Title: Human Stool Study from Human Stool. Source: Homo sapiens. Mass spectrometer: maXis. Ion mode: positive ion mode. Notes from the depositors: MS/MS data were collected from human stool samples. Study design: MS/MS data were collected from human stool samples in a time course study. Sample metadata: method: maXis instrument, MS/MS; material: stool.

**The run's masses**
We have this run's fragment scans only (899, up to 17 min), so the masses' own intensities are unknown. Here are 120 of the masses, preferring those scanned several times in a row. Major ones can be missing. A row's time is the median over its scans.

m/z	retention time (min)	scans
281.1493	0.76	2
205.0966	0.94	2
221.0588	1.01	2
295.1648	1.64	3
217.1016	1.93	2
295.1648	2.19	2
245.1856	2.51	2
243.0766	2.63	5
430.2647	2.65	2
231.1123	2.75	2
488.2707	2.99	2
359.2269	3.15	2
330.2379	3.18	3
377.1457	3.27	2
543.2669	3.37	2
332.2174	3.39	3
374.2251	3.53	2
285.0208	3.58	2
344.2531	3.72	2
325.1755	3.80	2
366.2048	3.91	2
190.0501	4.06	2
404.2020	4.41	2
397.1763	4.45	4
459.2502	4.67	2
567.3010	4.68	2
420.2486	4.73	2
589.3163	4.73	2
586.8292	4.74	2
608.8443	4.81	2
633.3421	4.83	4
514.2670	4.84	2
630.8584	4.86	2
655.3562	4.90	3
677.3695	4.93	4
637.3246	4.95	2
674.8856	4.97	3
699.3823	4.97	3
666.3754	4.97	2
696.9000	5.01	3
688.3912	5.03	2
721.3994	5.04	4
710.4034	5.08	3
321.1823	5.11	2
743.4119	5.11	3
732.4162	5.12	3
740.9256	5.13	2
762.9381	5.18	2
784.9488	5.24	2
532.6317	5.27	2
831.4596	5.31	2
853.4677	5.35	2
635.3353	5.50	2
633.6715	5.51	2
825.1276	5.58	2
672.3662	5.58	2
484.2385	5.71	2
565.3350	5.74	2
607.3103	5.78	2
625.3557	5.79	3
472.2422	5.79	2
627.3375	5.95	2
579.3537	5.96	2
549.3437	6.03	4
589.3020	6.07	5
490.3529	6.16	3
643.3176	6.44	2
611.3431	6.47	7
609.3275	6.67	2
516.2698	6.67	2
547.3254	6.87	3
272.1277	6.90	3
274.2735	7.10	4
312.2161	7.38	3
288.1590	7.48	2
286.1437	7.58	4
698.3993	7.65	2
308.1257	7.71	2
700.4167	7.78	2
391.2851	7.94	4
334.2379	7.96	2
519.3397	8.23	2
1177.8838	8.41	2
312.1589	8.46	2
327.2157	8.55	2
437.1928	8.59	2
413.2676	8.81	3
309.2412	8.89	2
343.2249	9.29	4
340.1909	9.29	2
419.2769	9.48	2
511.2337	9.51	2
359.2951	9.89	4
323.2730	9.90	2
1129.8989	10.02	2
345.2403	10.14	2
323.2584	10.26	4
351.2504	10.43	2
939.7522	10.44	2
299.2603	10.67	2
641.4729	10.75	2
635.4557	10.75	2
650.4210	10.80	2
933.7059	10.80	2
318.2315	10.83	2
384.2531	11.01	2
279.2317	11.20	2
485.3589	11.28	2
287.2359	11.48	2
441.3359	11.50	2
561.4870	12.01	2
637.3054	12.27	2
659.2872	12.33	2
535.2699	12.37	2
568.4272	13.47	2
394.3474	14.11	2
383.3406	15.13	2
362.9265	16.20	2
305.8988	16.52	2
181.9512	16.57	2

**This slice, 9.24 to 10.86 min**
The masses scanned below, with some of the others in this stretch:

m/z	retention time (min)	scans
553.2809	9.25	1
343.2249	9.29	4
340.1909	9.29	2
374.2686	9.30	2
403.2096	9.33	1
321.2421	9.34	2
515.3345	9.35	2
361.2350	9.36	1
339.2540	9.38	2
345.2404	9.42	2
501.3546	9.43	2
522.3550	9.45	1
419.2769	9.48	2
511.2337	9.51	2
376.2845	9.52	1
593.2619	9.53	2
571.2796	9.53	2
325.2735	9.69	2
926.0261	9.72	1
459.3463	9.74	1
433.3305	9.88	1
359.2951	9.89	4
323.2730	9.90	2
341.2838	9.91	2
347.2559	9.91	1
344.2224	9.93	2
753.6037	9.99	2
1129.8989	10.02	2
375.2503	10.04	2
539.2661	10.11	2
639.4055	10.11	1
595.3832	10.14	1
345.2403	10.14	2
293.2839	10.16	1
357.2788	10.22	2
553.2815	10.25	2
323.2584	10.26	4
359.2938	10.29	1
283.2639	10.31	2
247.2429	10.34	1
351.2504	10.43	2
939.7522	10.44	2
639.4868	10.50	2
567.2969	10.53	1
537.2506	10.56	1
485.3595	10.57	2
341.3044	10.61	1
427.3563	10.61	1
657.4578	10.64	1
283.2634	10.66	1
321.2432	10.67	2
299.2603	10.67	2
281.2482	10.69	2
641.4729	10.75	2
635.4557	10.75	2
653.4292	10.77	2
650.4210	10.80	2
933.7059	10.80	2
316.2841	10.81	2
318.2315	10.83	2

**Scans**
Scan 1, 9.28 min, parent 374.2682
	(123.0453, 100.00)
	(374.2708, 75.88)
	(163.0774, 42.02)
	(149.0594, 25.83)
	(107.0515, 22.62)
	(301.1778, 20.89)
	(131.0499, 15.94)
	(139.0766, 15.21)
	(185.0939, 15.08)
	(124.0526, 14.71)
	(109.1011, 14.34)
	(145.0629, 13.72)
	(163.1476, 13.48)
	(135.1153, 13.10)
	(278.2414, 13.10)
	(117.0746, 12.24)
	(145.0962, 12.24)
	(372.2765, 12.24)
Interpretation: Ion formula probably C23H36NO3+. (p = 0.84).
Peak formulas, by exact mass:
109.1011 C8H13+
123.0453 C7H7O2+
124.0526 C7H8O2+•
131.0499 C9H7O+
139.0766 C8H11O2+
149.0594 C9H9O2+
163.1476 C12H19+
301.1778 C19H25O3+ loss of C4H11N
374.2708 precursor

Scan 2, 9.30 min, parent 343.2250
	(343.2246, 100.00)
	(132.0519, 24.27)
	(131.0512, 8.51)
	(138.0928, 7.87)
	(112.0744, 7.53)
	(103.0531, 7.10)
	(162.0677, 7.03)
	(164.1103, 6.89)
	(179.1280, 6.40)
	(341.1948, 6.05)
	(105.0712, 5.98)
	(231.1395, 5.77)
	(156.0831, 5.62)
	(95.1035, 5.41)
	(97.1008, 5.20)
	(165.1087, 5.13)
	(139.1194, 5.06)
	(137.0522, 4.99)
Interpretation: Ion formula probably C22H31O3+. A better scan would help confirm this.

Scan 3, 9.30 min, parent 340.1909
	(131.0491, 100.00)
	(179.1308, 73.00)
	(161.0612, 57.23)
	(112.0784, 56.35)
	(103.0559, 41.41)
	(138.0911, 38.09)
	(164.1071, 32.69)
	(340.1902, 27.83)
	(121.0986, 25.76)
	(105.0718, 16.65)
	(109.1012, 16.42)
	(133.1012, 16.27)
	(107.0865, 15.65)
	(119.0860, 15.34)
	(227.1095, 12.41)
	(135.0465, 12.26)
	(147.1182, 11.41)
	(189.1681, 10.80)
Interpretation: Composition C21H26NO3+; not identified further. (p = 0.97). Likely class: Benzodioxoles. A better scan would help confirm this.
Peak formulas, by exact mass:
107.0865 C8H11+
109.1012 C8H13+
119.0860 C9H11+
131.0491 C9H7O+
133.1012 C10H13+
138.0911 C8H12NO+
164.1071 C10H14NO+
179.1308 C11H17NO+•
340.1902 precursor

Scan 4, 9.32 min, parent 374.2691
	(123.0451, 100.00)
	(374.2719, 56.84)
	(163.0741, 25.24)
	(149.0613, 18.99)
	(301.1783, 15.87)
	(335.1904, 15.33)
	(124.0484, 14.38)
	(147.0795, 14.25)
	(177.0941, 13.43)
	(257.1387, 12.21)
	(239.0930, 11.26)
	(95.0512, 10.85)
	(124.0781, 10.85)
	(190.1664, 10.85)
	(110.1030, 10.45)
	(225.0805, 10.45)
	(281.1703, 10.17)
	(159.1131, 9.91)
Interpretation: Ion formula probably C23H36NO3+.

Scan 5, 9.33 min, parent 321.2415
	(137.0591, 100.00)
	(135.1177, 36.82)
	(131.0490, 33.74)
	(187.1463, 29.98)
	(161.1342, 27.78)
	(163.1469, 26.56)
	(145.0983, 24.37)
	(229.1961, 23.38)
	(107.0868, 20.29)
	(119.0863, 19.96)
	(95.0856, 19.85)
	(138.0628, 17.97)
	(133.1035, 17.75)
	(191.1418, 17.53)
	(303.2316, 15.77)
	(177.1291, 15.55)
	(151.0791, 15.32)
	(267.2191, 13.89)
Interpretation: Composition C20H33O3+; not identified further. A better scan would help confirm this. (p = 0.97).
Possible structures (probability):
CC(CCC1(C)C(C)CCC2(CO)C(CO)=CCCC21)CC(=O)O as [M+H-H2O]+, p=0.05
CC1=CC(=O)CC2C1(C)CCC(C)C2(C)CCC(C)CC(=O)O as [M+H]+, p=0.04
none of these, p=0.91
Peak formulas, by exact mass:
95.0856 C7H11+
119.0863 C9H11+
131.0490 C9H7O+
135.1177 C10H15+
137.0591 C8H9O2+
191.1418 C13H19O+
229.1961 C17H25+ loss of C3H8O3
303.2316 C20H31O2+ loss of H2O

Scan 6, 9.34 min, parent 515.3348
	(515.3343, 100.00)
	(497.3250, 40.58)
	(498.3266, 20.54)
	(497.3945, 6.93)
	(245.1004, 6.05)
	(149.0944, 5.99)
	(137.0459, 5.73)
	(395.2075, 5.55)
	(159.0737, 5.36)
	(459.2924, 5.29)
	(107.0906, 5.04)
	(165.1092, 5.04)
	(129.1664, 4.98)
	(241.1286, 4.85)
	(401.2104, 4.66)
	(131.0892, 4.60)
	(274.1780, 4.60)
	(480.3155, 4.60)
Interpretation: Ion formula probably C29H48NaO6+. A better scan would help confirm this.

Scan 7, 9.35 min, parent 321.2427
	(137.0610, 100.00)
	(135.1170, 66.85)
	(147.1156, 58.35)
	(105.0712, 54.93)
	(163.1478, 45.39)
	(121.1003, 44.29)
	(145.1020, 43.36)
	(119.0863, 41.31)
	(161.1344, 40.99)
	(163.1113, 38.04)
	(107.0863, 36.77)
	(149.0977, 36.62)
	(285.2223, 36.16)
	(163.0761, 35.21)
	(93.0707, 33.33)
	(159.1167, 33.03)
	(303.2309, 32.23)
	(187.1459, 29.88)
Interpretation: Composition C20H33O3+; not identified further. (p = 0.99).
Possible structures (probability):
CC(CCC1(C)C(C)CCC2(CO)C(CO)=CCCC21)CC(=O)O as [M+H-H2O]+, p=0.06
CC1=CC(=O)CC2C1(C)CCC(C)C2(C)CCC(C)CC(=O)O as [M+H]+, p=0.05
none of these, p=0.89
Peak formulas, by exact mass:
93.0707 C7H9+
105.0712 C8H9+
107.0863 C8H11+
119.0863 C9H11+
121.1003 C9H13+
135.1170 C10H15+
145.1020 C11H13+
159.1167 C12H15+
163.0761 C10H11O2+
163.1113 C11H15O+
163.1478 C12H19+
285.2223 C20H29O+ loss of 2 H2O
303.2309 C20H31O2+ loss of H2O

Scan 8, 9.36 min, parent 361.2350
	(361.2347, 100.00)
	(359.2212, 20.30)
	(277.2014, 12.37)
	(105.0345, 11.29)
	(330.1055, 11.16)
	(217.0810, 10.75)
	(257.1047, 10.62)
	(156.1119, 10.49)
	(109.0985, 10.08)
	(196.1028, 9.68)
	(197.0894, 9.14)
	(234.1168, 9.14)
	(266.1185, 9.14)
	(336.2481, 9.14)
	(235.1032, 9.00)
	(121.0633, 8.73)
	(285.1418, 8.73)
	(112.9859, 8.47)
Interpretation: Composition C20H34NaO4+; not identified further. Another ion of the same compound would help confirm this.

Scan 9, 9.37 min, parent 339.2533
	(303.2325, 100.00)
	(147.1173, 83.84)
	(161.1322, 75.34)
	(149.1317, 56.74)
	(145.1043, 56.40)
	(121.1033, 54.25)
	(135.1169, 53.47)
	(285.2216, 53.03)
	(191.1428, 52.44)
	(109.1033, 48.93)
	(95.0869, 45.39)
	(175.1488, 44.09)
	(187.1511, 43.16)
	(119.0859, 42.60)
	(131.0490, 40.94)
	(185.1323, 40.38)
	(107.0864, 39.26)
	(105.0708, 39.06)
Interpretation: Ion C20H35O4+, likely [M+H]+ of C20H34O4; structure open. (p = 0.90).
Peak formulas, by exact mass:
105.0708 C8H9+
107.0864 C8H11+
119.0859 C9H11+
131.0490 C9H7O+
135.1169 C10H15+
147.1173 C11H15+
149.1317 C11H17+
161.1322 C12H17+
175.1488 C13H19+
185.1323 C14H17+
191.1428 C13H19O+
285.2216 C20H29O+ loss of 3 H2O
303.2325 C20H31O2+ loss of 2 H2O

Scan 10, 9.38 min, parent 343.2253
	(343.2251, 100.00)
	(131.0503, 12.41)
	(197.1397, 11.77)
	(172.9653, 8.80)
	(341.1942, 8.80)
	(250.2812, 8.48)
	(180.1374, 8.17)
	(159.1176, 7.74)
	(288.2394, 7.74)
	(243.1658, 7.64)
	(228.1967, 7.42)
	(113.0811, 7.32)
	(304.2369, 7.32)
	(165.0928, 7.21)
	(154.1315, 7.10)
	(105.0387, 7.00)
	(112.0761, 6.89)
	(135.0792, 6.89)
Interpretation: Ion formula probably C22H31O3+. A better scan would help confirm this.

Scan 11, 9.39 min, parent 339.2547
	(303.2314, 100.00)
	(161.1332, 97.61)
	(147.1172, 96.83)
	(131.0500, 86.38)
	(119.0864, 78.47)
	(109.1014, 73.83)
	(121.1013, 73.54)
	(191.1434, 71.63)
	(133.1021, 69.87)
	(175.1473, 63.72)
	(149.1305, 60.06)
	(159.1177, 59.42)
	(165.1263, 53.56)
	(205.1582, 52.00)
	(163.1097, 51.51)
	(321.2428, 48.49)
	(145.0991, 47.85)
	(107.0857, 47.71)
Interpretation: Ion formula probably C20H35O4+. (p = 0.80).
Possible structures for C20H34O4 [M+H]+ (probability):
Kirenol, CC1(C(O)CO)C=C2CCC3C(C)(CO)CC(O)CC3(C)C2CC1, p=0.14
none of these, p=0.86
Peak formulas, by exact mass:
107.0857 C8H11+
109.1014 C8H13+
119.0864 C9H11+
121.1013 C9H13+
131.0500 C9H7O+
133.1021 C10H13+
147.1172 C11H15+
159.1177 C12H15+
161.1332 C12H17+
165.1263 C11H17O+
175.1473 C13H19+
191.1434 C13H19O+
205.1582 C14H21O+
303.2314 C20H31O2+ loss of 2 H2O
321.2428 C20H33O3+ loss of H2O

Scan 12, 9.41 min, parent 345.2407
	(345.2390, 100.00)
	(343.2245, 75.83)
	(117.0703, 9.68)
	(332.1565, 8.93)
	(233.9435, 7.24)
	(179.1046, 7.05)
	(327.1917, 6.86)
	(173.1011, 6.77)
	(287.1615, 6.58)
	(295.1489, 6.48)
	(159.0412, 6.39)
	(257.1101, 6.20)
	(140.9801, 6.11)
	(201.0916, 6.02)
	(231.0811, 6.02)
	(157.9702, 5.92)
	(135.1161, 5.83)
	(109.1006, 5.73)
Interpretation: Composition C20H34NaO3+; not identified further. Another ion of the same compound would help confirm this.

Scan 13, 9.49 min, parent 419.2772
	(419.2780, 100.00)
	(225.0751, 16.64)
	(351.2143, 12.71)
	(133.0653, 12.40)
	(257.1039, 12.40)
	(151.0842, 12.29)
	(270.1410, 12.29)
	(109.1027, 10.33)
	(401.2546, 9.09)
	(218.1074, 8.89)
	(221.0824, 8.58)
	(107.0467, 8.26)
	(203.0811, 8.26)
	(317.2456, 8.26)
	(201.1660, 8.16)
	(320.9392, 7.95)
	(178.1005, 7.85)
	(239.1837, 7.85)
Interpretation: Ion formula probably C25H39O5+. A better scan would help confirm this.

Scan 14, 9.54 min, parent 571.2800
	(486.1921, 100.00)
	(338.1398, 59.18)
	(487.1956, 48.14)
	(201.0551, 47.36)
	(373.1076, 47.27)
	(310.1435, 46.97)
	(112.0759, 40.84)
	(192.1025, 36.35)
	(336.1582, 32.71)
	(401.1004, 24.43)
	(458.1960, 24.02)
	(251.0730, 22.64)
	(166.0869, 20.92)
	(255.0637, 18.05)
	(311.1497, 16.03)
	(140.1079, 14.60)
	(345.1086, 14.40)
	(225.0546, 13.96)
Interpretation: Tentatively O=C(C1C=CC(c2ccc3c(c2)OCO3)C(C=Cc2ccc3c(c2)OCO3)C1C(=O)N1CCCCC1)N1CCCCC1 or a related isomer (C34H38N2O6, [M+H]+). (p = 0.51).
Possible structures for C34H38N2O6 [M+H]+ (probability):
O=C(C1C=CC(c2ccc3c(c2)OCO3)C(C=Cc2ccc3c(c2)OCO3)C1C(=O)N1CCCCC1)N1CCCCC1, p=0.29
O=C(C1C=CC(c2ccc3c(c2)OCO3)C(C(=O)N2CCCCC2)C1C=Cc1ccc2c(c1)OCO2)N1CCCCC1, p=0.13
Pipercyclobutanamide A(rel), O=C(C=CC1C(C=Cc2ccc3c(c2)OCO3)C(C(=O)N2CCCCC2)C1c1ccc2c(c1)OCO2)N1CCCCC1, p=0.05
O=C(C=CC1C(c2ccc3c(c2)OCO3)C=CC(C(=O)N2CCCCC2)C1c1ccc2c(c1)OCO2)N1CCCCC1, p=0.05
O=C(C1C(C=Cc2ccc3c(c2)OCO3)C(C=Cc2ccc3c(c2)OCO3)C1C(=O)N1CCCCC1)N1CCCCC1, p=0.03
none of these, p=0.45
Peak formulas, by exact mass:
112.0759 C6H10NO+
140.1079 C8H14NO+
166.0869 C9H12NO2+
192.1025 C11H14NO2+
201.0551 C12H9O3+
225.0546 C14H9O3+
255.0637 C15H11O4+
310.1435 C19H20NO3+
336.1582 C21H22NO3+
338.1398 C20H20NO4+
345.1086 C17H17N2O6+
373.1076 C23H17O5+
401.1004 C24H17O6+
458.1960 C28H28NO5+
486.1921 C29H28NO6+ loss of C5H11N

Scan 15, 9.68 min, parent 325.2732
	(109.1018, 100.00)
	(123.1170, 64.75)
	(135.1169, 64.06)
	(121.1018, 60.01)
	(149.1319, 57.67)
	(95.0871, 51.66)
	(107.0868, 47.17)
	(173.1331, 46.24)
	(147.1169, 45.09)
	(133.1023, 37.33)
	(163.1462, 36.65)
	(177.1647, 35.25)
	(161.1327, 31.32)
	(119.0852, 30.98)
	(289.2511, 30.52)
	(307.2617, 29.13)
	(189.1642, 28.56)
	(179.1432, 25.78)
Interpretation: Ion formula probably C20H37O3+. (p = 0.63).
Peak formulas, by exact mass:
107.0868 C8H11+
109.1018 C8H13+
119.0852 C9H11+
121.1018 C9H13+
123.1170 C9H15+
133.1023 C10H13+
135.1169 C10H15+
147.1169 C11H15+
149.1319 C11H17+
161.1327 C12H17+
173.1331 C13H17+
177.1647 C13H21+
179.1432 C12H19O+
289.2511 C20H33O+ loss of 2 H2O
307.2617 C20H35O2+ loss of H2O

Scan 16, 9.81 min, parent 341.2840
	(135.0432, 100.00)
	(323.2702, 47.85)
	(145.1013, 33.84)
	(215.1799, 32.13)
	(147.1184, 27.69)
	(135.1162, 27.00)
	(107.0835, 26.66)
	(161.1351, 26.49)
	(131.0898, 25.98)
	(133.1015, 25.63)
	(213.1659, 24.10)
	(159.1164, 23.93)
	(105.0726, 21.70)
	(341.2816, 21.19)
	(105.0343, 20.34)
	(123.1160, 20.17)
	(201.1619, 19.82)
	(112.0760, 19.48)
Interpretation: Composition C24H37O+; not identified further. Much of the strong signal is not assigned to this ion.

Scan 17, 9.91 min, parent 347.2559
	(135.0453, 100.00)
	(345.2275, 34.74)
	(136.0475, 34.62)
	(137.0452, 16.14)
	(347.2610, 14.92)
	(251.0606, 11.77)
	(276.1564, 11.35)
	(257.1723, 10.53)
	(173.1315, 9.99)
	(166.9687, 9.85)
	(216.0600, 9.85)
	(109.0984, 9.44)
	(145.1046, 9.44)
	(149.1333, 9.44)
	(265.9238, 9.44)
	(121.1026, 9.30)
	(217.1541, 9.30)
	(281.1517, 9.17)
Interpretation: Small ions: 149.1333 C11H17+.

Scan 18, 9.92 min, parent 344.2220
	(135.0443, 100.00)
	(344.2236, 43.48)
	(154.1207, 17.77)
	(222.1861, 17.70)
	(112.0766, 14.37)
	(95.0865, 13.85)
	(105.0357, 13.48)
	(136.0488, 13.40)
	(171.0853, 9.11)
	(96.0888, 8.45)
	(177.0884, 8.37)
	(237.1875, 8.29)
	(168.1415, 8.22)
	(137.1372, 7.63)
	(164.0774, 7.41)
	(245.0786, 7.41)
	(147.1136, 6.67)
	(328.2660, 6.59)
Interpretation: Composition C21H30NO3+; not identified further. (p = 0.98).
Peak formulas, by exact mass:
95.0865 C7H11+
112.0766 C6H10NO+
135.0443 C8H7O2+
222.1861 C14H24NO+
344.2236 precursor

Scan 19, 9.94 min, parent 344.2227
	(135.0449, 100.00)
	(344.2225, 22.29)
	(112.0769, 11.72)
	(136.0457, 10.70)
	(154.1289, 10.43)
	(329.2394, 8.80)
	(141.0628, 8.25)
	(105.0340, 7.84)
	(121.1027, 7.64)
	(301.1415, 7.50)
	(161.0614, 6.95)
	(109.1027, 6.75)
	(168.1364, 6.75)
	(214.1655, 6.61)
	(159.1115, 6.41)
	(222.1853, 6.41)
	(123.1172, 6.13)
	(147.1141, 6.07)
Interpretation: Ion C21H30NO3+, likely [M+H]+ of C21H29NO3; structure open. (p = 0.74).
Possible structures for C21H29NO3 [M+H]+ (probability):
Piperolein B, O=C(CCCCCCC=Cc1ccc2c(c1)OCO2)N1CCCCC1, p=0.14
O=C(CCCCCCCC=Cc1ccc2c(c1)OCO2)N1CCCC1, p=0.03
none of these, p=0.83
Peak formulas, by exact mass:
105.0340 C7H5O+
112.0769 C6H10NO+
123.1172 C9H15+
135.0449 C8H7O2+
222.1853 C14H24NO+
344.2225 precursor

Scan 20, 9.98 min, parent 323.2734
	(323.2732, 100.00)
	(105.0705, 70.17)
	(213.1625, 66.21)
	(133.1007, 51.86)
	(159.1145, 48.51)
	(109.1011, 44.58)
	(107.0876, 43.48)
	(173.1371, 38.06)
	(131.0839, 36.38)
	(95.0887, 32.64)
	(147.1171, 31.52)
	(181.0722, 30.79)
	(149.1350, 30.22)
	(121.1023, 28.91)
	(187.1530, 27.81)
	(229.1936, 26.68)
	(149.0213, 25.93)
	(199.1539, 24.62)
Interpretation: Ion formula probably C24H35+. A better scan would help confirm this.

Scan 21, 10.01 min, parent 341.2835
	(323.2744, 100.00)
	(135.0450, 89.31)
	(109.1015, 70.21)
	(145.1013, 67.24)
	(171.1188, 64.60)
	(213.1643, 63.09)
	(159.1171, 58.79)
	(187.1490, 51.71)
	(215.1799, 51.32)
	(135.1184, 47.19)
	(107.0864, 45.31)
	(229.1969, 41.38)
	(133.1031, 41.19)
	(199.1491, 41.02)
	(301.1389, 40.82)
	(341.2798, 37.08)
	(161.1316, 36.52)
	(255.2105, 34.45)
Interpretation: Composition C24H37O+; not identified further. (p = 0.92). Likely class: Steroids and steroid derivatives.
Possible structures for C24H40O3 [M+H-2H2O]+ (probability):
CC(CCCO)C1CCC2C3CCC4CC(O)CCC4(C)C3CC(=O)C12C, p=0.05
CC(CCC=O)C1CCC2C3C(O)CC4CCCCC4(C)C3CC(O)C12C, p=0.05
none of these, p=0.90
Peak formulas, by exact mass:
107.0864 C8H11+
109.1015 C8H13+
145.1013 C11H13+
159.1171 C12H15+
161.1316 C12H17+
187.1490 C14H19+
199.1491 C15H19+
213.1643 C16H21+
215.1799 C16H23+
229.1969 C17H25+
255.2105 C19H27+ loss of C5H10O
323.2744 C24H35+ loss of H2O

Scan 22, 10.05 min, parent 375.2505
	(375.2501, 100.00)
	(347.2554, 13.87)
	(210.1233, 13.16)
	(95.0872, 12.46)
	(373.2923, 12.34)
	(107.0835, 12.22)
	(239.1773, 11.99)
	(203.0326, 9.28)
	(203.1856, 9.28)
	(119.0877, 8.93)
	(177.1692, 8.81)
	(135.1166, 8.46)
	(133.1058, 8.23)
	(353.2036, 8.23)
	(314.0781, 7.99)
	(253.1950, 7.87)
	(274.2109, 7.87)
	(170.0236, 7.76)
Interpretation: Ion formula probably C23H35O4+. A better scan would help confirm this.

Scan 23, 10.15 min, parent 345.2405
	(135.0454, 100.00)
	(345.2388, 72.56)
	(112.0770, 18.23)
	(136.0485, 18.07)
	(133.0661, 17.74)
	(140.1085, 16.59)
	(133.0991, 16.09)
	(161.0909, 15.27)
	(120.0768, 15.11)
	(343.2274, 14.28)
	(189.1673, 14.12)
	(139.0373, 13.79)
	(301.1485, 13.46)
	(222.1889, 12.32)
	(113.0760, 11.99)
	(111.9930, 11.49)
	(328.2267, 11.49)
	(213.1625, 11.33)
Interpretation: Composition C20H34NaO3+; not identified further. Another ion of the same compound would help confirm this.

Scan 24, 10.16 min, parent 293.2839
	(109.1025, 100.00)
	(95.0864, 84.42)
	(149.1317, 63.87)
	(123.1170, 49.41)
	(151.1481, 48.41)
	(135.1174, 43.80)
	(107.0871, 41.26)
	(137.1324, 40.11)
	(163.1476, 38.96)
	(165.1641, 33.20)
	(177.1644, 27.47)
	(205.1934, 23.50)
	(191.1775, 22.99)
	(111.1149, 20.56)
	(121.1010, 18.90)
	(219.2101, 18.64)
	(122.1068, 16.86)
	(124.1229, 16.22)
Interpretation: Composition C20H37O+; not identified further. (p = 0.98).
Peak formulas, by exact mass:
95.0864 C7H11+
121.1010 C9H13+
123.1170 C9H15+
135.1174 C10H15+
137.1324 C10H17+
149.1317 C11H17+
151.1481 C11H19+
163.1476 C12H19+
165.1641 C12H21+
177.1644 C13H21+
219.2101 C16H27+ loss of C4H10O

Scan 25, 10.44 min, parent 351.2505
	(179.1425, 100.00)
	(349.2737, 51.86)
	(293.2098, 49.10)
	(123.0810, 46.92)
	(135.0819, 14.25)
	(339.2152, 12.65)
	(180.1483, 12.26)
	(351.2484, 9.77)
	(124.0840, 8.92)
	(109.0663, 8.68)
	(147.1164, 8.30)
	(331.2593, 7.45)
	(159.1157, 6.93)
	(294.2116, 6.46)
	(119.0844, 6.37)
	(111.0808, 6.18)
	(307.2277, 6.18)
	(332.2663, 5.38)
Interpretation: Ion formula probably C19H36NaO4+. Another ion of the same compound would help confirm this. (p = 0.63).
Peak formulas, by exact mass:
111.0808 C7H11O+
119.0844 C9H11+
123.0810 C8H11O+
147.1164 C11H15+
179.1425 C12H19O+
351.2484 precursor

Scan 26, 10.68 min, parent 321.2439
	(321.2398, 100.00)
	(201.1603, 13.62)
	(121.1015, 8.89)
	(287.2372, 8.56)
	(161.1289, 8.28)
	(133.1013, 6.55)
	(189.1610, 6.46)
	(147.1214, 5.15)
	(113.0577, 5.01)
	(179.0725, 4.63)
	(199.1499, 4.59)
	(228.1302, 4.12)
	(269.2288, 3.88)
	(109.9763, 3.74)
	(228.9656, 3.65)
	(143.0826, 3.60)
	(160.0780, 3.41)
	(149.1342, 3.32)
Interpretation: Small ions: 133.1013 C10H13+, 121.1015 C9H13+.

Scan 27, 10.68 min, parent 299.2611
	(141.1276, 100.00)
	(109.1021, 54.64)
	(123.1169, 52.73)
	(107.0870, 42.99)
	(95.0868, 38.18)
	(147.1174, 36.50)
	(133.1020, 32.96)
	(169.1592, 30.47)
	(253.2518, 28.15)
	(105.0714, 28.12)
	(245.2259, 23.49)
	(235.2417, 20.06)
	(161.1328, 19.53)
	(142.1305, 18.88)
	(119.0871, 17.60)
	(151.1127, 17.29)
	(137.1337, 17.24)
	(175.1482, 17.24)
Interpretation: Small ions: 137.1337 C10H17+, 109.1021 C8H13+.

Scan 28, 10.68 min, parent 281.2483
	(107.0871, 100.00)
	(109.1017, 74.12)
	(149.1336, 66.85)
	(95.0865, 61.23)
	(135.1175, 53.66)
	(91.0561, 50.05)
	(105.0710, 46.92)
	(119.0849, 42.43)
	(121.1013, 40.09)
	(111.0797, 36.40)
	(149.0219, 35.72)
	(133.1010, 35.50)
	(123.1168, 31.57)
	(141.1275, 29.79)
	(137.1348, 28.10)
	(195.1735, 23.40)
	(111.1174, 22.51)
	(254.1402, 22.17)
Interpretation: Ion formula probably C18H33O2+. (p = 0.76).
Peak formulas, by exact mass:
95.0865 C7H11+
105.0710 C8H9+
109.1017 C8H13+
111.0797 C7H11O+
111.1174 C8H15+
119.0849 C9H11+
121.1013 C9H13+
123.1168 C9H15+
133.1010 C10H13+
135.1175 C10H15+
141.1275 C9H17O+
149.1336 C11H17+
195.1735 C13H23O+ loss of C5H10O

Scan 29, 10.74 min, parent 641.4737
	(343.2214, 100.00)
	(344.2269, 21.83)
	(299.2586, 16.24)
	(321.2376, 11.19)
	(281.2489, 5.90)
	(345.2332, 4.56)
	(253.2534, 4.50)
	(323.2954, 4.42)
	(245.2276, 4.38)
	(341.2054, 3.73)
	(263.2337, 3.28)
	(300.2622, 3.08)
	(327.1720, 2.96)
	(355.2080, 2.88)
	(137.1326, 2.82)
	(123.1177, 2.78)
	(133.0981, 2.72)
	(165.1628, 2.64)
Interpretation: Candidate ion formulas, none certain: C35H65N2O8+, score 0.28.

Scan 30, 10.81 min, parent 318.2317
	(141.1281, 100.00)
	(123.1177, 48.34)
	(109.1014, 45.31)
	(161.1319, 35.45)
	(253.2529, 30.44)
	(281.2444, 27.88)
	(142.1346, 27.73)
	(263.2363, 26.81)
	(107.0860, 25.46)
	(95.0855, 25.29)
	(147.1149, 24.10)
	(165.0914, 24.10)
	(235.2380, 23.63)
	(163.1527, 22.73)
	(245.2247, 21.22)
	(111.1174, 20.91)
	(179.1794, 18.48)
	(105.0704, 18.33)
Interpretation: Small ions: 141.1281 C9H17O+, 123.1177 C9H15+, 111.1174 C8H15+, 109.1014 C8H13+, 107.0860 C8H11+, 105.0704 C8H9+, 95.0855 C7H11+.

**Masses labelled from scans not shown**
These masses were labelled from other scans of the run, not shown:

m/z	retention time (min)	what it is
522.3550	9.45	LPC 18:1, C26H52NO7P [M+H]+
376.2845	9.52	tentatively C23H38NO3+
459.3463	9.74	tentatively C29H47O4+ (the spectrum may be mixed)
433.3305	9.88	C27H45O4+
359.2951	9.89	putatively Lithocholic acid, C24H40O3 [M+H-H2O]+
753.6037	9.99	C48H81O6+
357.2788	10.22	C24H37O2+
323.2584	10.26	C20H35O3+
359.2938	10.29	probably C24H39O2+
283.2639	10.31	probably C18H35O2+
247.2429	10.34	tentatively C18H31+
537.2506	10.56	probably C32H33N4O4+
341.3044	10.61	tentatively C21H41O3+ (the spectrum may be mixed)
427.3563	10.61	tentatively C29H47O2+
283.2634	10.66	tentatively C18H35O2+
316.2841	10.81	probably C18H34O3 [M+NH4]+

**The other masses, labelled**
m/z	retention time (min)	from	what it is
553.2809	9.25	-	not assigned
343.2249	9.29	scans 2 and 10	tentatively C22H31O3+
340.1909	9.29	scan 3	probably C21H26NO3+
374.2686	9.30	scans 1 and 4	tentatively C23H36NO3+
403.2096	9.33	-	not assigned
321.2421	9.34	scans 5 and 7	probably C20H33O3+
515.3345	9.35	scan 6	tentatively C29H48NaO6+
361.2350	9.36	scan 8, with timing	probably [M+Na]+ of the molecule that gives 339.2540 (C20H34O4)
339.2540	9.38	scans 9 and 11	probably C20H34O4 [M+H]+
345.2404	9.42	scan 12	probably C20H34NaO3+
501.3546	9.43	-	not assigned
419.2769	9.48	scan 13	tentatively C25H39O5+
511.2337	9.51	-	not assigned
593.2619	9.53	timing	probably [M+Na]+ of the molecule that gives 571.2796 (C34H38N2O6)
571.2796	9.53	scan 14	tentatively O=C(C1C=CC(c2ccc3c(c2)OCO3)C(C=Cc2ccc3c(c2)OCO3)C1C(=O)N1CCCCC1)N1CCCCC1 or an isomer, C34H38N2O6 [M+H]+
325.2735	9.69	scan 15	tentatively C20H37O3+
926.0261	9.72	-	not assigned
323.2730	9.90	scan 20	tentatively C24H35+
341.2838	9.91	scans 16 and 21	probably C24H37O+ (the spectrum may be mixed)
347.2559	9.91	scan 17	not assigned
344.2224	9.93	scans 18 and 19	probably C21H29NO3 [M+H]+
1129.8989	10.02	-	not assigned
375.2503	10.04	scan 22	tentatively C23H35O4+
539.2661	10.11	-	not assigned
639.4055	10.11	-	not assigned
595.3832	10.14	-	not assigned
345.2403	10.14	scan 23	probably C20H34NaO3+
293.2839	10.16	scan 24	C20H37O+
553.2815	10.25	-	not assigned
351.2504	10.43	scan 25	tentatively C19H36NaO4+
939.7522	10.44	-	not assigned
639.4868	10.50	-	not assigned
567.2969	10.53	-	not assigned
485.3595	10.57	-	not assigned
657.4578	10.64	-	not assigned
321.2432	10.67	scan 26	not assigned
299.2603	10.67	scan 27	not assigned
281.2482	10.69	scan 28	tentatively C18H33O2+
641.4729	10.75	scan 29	not assigned
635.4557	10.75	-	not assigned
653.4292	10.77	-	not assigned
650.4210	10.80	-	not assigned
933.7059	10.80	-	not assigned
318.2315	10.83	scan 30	not assigned

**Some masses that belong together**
- At 9.38 min, 2 masses probably come from one molecule, C20H34O4: 339.2540 [M+H]+ and 361.2350 [M+Na]+.
- At 9.53 min, 2 masses probably come from one molecule, tentatively O=C(C1C=CC(c2ccc3c(c2)OCO3)C(C=Cc2ccc3c(c2)OCO3)C1C(=O)N1CCCCC1)N1CCCCC1 or an isomer (C34H38N2O6): 571.2796 [M+H]+ and 593.2619 [M+Na]+.